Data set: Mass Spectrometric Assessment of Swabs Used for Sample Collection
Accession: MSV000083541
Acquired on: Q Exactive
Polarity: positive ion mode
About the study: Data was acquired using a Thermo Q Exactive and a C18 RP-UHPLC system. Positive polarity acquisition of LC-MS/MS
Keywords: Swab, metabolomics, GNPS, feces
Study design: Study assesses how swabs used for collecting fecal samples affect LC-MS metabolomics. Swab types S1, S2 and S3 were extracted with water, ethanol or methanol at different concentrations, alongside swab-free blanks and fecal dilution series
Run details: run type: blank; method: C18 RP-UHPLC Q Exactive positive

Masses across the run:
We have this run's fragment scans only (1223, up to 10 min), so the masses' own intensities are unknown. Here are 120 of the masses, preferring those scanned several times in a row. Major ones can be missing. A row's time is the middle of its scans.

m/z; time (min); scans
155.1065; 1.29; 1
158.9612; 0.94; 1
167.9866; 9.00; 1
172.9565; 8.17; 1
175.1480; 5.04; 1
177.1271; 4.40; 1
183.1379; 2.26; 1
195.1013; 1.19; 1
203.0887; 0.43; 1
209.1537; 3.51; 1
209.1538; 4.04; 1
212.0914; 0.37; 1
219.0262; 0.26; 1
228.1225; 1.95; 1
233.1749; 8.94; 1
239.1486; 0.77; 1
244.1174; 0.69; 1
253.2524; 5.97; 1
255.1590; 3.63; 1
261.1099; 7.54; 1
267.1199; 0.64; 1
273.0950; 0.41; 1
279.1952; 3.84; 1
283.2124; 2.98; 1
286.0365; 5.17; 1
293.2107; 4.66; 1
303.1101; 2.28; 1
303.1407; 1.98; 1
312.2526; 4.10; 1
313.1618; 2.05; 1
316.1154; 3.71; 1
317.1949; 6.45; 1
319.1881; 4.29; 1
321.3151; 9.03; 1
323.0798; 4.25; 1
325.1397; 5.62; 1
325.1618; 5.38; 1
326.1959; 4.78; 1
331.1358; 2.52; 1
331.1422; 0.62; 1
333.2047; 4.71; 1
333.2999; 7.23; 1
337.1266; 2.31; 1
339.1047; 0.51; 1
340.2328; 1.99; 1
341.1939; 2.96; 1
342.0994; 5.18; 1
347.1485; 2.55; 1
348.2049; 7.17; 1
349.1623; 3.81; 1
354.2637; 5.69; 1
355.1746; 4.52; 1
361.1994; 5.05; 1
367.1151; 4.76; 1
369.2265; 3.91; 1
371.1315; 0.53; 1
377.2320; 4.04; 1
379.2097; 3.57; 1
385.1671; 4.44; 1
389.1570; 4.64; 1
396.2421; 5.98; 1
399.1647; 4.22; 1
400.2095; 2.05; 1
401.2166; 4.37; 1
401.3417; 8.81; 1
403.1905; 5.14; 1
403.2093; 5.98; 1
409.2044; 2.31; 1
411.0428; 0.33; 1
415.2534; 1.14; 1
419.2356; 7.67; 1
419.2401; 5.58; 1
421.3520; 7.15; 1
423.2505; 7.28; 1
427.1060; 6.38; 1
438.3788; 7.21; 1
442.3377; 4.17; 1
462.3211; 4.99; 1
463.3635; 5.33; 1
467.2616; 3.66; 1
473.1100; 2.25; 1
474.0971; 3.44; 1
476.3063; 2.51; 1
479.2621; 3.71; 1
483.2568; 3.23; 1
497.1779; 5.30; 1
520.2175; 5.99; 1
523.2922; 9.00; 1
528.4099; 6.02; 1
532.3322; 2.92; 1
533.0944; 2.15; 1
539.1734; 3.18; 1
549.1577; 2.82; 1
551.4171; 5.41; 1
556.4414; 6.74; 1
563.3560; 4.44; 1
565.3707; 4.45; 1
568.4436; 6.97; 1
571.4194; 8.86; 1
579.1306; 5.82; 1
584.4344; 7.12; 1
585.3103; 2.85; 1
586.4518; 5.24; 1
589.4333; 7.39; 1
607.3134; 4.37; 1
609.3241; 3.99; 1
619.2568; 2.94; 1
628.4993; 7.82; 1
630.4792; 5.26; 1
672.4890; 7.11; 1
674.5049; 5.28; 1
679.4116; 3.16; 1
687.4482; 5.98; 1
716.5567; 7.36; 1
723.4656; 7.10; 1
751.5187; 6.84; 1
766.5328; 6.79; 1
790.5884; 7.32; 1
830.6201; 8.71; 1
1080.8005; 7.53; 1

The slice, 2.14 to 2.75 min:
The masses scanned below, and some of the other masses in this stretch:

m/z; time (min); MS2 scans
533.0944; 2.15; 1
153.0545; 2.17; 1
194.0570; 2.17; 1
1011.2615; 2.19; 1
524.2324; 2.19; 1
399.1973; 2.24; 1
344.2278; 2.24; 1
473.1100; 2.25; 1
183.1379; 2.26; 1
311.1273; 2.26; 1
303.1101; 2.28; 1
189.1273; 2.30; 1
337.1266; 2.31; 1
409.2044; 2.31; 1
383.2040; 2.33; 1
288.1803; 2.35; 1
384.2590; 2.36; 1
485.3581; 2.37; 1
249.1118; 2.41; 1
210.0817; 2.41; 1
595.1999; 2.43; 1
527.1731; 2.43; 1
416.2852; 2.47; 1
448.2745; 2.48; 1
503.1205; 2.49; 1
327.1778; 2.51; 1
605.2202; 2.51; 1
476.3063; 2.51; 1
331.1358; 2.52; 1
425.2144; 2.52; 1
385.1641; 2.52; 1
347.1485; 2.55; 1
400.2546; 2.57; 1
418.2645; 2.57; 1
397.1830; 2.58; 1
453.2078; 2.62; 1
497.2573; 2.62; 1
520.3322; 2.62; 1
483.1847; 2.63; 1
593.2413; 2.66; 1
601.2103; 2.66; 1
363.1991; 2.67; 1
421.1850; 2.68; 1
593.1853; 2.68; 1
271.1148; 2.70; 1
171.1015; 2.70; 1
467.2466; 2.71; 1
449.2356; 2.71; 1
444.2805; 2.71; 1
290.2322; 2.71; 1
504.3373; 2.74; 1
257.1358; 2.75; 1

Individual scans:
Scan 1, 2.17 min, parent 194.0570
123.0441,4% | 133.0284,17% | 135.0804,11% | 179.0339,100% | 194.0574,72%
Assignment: Likely calcium adduct ion: CaC4H14N2O4+.

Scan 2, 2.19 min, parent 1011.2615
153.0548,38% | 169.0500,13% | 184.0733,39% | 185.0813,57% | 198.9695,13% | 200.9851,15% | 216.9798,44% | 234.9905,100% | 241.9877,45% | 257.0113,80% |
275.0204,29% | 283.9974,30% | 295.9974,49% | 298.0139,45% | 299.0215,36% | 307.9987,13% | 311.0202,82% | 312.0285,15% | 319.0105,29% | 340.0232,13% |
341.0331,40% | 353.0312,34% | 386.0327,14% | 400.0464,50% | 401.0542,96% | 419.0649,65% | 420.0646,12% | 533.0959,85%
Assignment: Fragments with one fitting formula: 153.0548 C8H9O3+.

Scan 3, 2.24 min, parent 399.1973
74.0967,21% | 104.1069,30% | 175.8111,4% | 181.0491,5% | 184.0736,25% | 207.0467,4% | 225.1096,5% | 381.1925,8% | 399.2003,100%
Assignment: Fragments with one fitting formula: 104.1069 C5H14NO+, 74.0967 C4H12N+.

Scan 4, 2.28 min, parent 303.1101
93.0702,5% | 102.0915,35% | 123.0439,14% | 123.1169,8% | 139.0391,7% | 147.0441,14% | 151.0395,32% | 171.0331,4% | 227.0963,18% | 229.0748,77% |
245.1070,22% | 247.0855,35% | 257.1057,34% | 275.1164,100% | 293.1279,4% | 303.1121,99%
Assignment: Precursor loses CO to 275.1164, CH2O2 to 257.1057. Fragments with one fitting formula: 139.0391 C7H7O3+, 123.1169 C9H15+, 123.0439 C7H7O2+, 102.0915 C5H12NO+, 93.0702 C7H9+. Tentative formulas, best first: C13H20ClN2O4+, score 0.09.

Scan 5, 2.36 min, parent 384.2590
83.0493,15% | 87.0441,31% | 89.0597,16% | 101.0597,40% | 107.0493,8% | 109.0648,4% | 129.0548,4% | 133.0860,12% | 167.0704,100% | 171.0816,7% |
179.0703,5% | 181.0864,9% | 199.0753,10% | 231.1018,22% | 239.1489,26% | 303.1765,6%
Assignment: Ion formula probably C17H38NO8+. Another ion of the same compound would help confirm this.
Peak assignments: 239.1489 = C10H23O6+ (loss of C7H15NO2); 181.0864 = C10H13O3+; 179.0703 = C10H11O3+; 167.0704 = C9H11O3+; 133.0860 = C6H13O3+; 129.0548 = C6H9O3+; 109.0648 = C7H9O+; 107.0493 = C7H7O+; 101.0597 = C5H9O2+; 89.0597 = C4H9O2+; 87.0441 = C4H7O2+; 83.0493 = C5H7O+

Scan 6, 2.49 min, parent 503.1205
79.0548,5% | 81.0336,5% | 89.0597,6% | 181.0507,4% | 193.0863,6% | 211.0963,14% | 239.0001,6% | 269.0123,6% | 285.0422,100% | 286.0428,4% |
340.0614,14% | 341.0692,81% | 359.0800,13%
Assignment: Precursor loses C6H10O5 to 341.0692. Fragments with one fitting formula: 89.0597 C4H9O2+, 81.0336 C5H5O+.

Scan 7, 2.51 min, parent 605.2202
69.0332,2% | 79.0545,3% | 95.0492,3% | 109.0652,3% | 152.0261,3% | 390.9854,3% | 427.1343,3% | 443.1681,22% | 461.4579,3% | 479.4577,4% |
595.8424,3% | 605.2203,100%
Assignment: Ion formula probably C28H38NaO13+.
Peak assignments: 605.2203 = precursor; 443.1681 = C22H28NaO8+ (loss of C6H10O5); 109.0652 = C7H9O+; 95.0492 = C6H7O+; 79.0545 = C6H7+; 69.0332 = C4H5O+

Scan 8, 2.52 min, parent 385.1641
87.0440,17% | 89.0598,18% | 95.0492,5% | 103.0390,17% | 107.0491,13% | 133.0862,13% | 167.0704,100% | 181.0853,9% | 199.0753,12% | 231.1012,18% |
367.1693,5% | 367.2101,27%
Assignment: Ion C22H25O6+, likely [M+H]+ of C22H24O6; structure open.
Peak assignments: 231.1012 = C14H15O3+ (loss of C8H10O3); 199.0753 = C13H11O2+ (loss of C9H14O4); 181.0853 = C10H13O3+; 167.0704 = C9H11O3+; 107.0491 = C7H7O+; 103.0390 = C4H7O3+; 95.0492 = C6H7O+; 87.0440 = C4H7O2+

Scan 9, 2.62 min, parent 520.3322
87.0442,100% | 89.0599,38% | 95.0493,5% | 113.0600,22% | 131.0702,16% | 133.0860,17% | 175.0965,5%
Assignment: [M+NH4]+ of C22H46O12; best candidate, uncertain: undecaethylene glycol, OCCOCCOCCOCCOCCOCCOCCOCCOCCOCCOCCO. Class: Organooxygen compounds.
Structure candidates for C22H46O12 [M+NH4]+, most likely first: 70% undecaethylene glycol, OCCOCCOCCOCCOCCOCCOCCOCCOCCOCCOCCO; 30% other
Peak assignments: 175.0965 = C8H15O4+; 133.0860 = C6H13O3+; 131.0702 = C6H11O3+; 113.0600 = C6H9O2+; 95.0493 = C6H7O+; 89.0599 = C4H9O2+; 87.0442 = C4H7O2+

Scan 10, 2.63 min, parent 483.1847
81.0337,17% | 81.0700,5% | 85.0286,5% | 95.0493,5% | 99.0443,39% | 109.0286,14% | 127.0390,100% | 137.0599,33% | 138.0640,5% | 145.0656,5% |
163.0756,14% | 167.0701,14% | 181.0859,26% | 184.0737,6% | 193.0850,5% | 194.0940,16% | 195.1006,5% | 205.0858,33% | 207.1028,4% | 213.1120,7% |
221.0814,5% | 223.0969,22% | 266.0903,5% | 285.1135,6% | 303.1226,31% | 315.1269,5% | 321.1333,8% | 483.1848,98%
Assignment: Precursor loses C6H12O6 to 303.1226. Tentative formulas, best first: C23H31O11+, score 0.85. The first would be C23H30O11 as [M+H]+. Under C23H31O11+: fragment formulas: 321.1333 C17H21O6+, 303.1226 C17H19O5+, 285.1135 C17H17O4+, 223.0969 C12H15O4+, 221.0814 C12H13O4+, 213.1120 C11H17O4+, 205.0858 C12H13O3+, 181.0859 C10H13O3+, 167.0701 C9H11O3+, 163.0756 C10H11O2+, 145.0656 C10H9O+, 137.0599 C8H9O2+, 127.0390 C6H7O3+, 109.0286 C6H5O2+, 99.0443 C5H7O2+, 95.0493 C6H7O+, 85.0286 C4H5O2+, 81.0700 C6H9+, 81.0337 C5H5O+.

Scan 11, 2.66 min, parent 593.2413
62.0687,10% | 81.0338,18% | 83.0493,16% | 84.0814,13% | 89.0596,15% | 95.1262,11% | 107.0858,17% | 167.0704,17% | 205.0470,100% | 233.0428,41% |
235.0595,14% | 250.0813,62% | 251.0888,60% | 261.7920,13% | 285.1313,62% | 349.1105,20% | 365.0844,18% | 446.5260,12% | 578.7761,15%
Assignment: Fragments with one fitting formula: 107.0858 C8H11+, 89.0596 C4H9O2+, 84.0814 C5H10N+, 83.0493 C5H7O+, 81.0338 C5H5O+.

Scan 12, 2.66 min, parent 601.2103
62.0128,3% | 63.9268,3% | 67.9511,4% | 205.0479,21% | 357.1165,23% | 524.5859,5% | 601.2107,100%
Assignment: Tentative formulas, best first: C25H38NaO15+, score 0.23.

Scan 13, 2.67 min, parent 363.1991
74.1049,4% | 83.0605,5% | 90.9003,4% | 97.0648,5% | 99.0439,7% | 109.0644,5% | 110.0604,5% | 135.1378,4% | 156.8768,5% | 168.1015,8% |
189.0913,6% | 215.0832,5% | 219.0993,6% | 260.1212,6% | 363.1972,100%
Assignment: Ion formula probably C15H32NaO8+. Another ion of the same compound would help confirm this.

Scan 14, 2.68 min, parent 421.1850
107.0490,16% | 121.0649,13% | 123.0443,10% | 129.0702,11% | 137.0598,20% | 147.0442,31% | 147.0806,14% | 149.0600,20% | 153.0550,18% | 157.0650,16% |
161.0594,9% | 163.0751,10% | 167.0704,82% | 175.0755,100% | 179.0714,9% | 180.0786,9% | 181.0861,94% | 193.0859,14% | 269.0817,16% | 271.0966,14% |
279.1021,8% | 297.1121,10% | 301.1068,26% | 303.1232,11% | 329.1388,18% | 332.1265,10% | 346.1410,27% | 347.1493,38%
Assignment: Ion C22H29O8+, likely [M+H]+ of C22H28O8; structure open.
Peak assignments: 347.1493 = C19H23O6+ (loss of C3H6O2); 346.1410 = C19H22O6+•; 332.1265 = C18H20O6+•; 329.1388 = C19H21O5+ (loss of C3H8O3); 303.1232 = C17H19O5+ (loss of C5H10O3); 301.1068 = C17H17O5+ (loss of C5H12O3); 271.0966 = C16H15O4+ (loss of C6H14O4); 193.0859 = C11H13O3+; 181.0861 = C10H13O3+; 179.0714 = C10H11O3+; 175.0755 = C11H11O2+; 167.0704 = C9H11O3+; 163.0751 = C10H11O2+; 161.0594 = C10H9O2+; 157.0650 = C11H9O+; 153.0550 = C8H9O3+; 149.0600 = C9H9O2+; 147.0806 = C10H11O+; 147.0442 = C9H7O2+; 137.0598 = C8H9O2+; 129.0702 = C10H9+; 123.0443 = C7H7O2+; 121.0649 = C8H9O+; 107.0490 = C7H7O+

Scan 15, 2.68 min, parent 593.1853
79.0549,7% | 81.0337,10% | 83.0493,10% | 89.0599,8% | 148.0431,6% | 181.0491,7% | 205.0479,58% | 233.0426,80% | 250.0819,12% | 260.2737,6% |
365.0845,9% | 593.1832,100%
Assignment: Ion C26H34NaO14+, likely [M+Na]+ of C26H34O14; structure open.
Peak assignments: 593.1832 = precursor; 365.0845 = C15H18NaO9+; 250.0819 = C11H15NaO5+•; 233.0426 = C10H10NaO5+; 205.0479 = C9H10NaO4+; 181.0491 = C9H9O4+; 89.0599 = C4H9O2+; 83.0493 = C5H7O+; 81.0337 = C5H5O+; 79.0549 = C6H7+

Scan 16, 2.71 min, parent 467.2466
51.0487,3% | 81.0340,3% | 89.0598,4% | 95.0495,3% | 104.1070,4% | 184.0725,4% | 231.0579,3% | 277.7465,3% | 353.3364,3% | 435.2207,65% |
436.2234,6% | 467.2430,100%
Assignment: Precursor loses CH4O to 435.2207. Fragments with one fitting formula: 104.1070 C5H14NO+, 89.0598 C4H9O2+.

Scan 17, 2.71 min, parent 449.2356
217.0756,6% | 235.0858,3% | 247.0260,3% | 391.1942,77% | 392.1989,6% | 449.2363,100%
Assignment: Ion C19H38NaO10+, likely [M+Na]+ of C19H38O10; structure open. Another ion of the same compound would help confirm this.
Peak assignments: 449.2363 = precursor; 391.1942 = C16H32NaO9+ (loss of C3H6O)

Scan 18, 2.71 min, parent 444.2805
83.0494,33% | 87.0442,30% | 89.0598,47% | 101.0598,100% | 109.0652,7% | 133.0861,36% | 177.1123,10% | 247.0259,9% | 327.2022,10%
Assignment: Appears at about the same time as scan 17, and the two masses fit one molecule, C19H38O10, as [M+Na]+ there and [M+NH4]+ here. So this ion is probably C19H42NO10+.
Peak assignments: 327.2022 = C14H31O8+ (loss of C5H11NO2); 177.1123 = C8H17O4+; 133.0861 = C6H13O3+; 109.0652 = C7H9O+; 101.0598 = C5H9O2+; 89.0598 = C4H9O2+; 87.0442 = C4H7O2+; 83.0494 = C5H7O+

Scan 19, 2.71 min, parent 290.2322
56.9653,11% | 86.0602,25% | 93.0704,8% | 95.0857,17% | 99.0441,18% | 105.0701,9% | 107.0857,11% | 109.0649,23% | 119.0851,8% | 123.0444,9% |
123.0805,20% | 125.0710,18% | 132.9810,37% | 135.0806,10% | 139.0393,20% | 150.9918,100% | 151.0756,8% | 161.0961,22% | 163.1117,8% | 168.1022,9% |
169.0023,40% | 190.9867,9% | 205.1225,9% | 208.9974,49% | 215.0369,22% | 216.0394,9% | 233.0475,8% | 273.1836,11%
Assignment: Fragments with one fitting formula: 86.0602 C4H8NO+.

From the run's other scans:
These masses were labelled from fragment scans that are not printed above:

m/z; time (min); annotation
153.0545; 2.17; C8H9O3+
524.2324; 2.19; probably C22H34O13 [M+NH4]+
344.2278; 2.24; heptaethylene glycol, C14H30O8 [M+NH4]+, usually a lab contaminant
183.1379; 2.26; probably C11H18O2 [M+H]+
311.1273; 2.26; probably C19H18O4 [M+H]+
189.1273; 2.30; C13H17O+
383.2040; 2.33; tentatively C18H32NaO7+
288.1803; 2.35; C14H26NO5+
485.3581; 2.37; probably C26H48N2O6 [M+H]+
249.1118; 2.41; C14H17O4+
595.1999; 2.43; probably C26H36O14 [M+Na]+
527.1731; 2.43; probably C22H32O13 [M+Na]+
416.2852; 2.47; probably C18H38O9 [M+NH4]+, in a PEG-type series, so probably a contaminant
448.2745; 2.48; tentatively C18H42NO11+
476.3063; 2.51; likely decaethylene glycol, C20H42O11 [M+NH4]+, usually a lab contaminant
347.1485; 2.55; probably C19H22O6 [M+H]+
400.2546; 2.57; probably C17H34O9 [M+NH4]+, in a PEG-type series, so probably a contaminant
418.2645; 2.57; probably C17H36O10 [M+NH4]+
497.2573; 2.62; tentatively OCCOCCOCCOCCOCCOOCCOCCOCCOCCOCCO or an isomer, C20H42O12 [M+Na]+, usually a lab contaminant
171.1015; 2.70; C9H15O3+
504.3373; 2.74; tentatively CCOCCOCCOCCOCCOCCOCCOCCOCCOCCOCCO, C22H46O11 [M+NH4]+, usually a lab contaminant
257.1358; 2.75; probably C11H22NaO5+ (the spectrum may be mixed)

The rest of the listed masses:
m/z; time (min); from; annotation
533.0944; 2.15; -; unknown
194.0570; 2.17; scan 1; probably a calcium adduct ion
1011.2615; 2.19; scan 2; unknown
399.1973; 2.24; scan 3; unknown
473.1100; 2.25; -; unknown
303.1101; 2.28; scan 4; unknown
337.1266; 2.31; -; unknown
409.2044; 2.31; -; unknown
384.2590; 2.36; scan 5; tentatively C17H38NO8+
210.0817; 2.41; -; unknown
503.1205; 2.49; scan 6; unknown
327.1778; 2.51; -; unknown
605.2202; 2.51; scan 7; tentatively C28H38NaO13+
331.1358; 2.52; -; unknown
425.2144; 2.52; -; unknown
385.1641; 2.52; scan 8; probably C22H24O6 [M+H]+
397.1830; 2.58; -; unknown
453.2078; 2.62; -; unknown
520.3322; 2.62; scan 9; tentatively undecaethylene glycol, C22H46O12 [M+NH4]+, usually a lab contaminant
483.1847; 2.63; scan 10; unknown
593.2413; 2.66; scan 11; unknown
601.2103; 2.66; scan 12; unknown
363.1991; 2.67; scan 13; tentatively C15H32NaO8+
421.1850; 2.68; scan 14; probably C22H28O8 [M+H]+
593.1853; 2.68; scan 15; probably C26H34O14 [M+Na]+
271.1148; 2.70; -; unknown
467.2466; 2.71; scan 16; unknown
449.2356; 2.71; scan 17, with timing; probably [M+Na]+ of the molecule that gives 444.2805 (C19H38O10), in a PEG-type series, so probably a contaminant
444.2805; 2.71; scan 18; probably C19H38O10 [M+NH4]+, in a PEG-type series, so probably a contaminant
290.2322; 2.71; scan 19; unknown

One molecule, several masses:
- At 2.71 min, 2 masses probably come from one molecule, C19H38O10, in a PEG-type series, so probably a contaminant: 444.2805 [M+NH4]+ and 449.2356 [M+Na]+.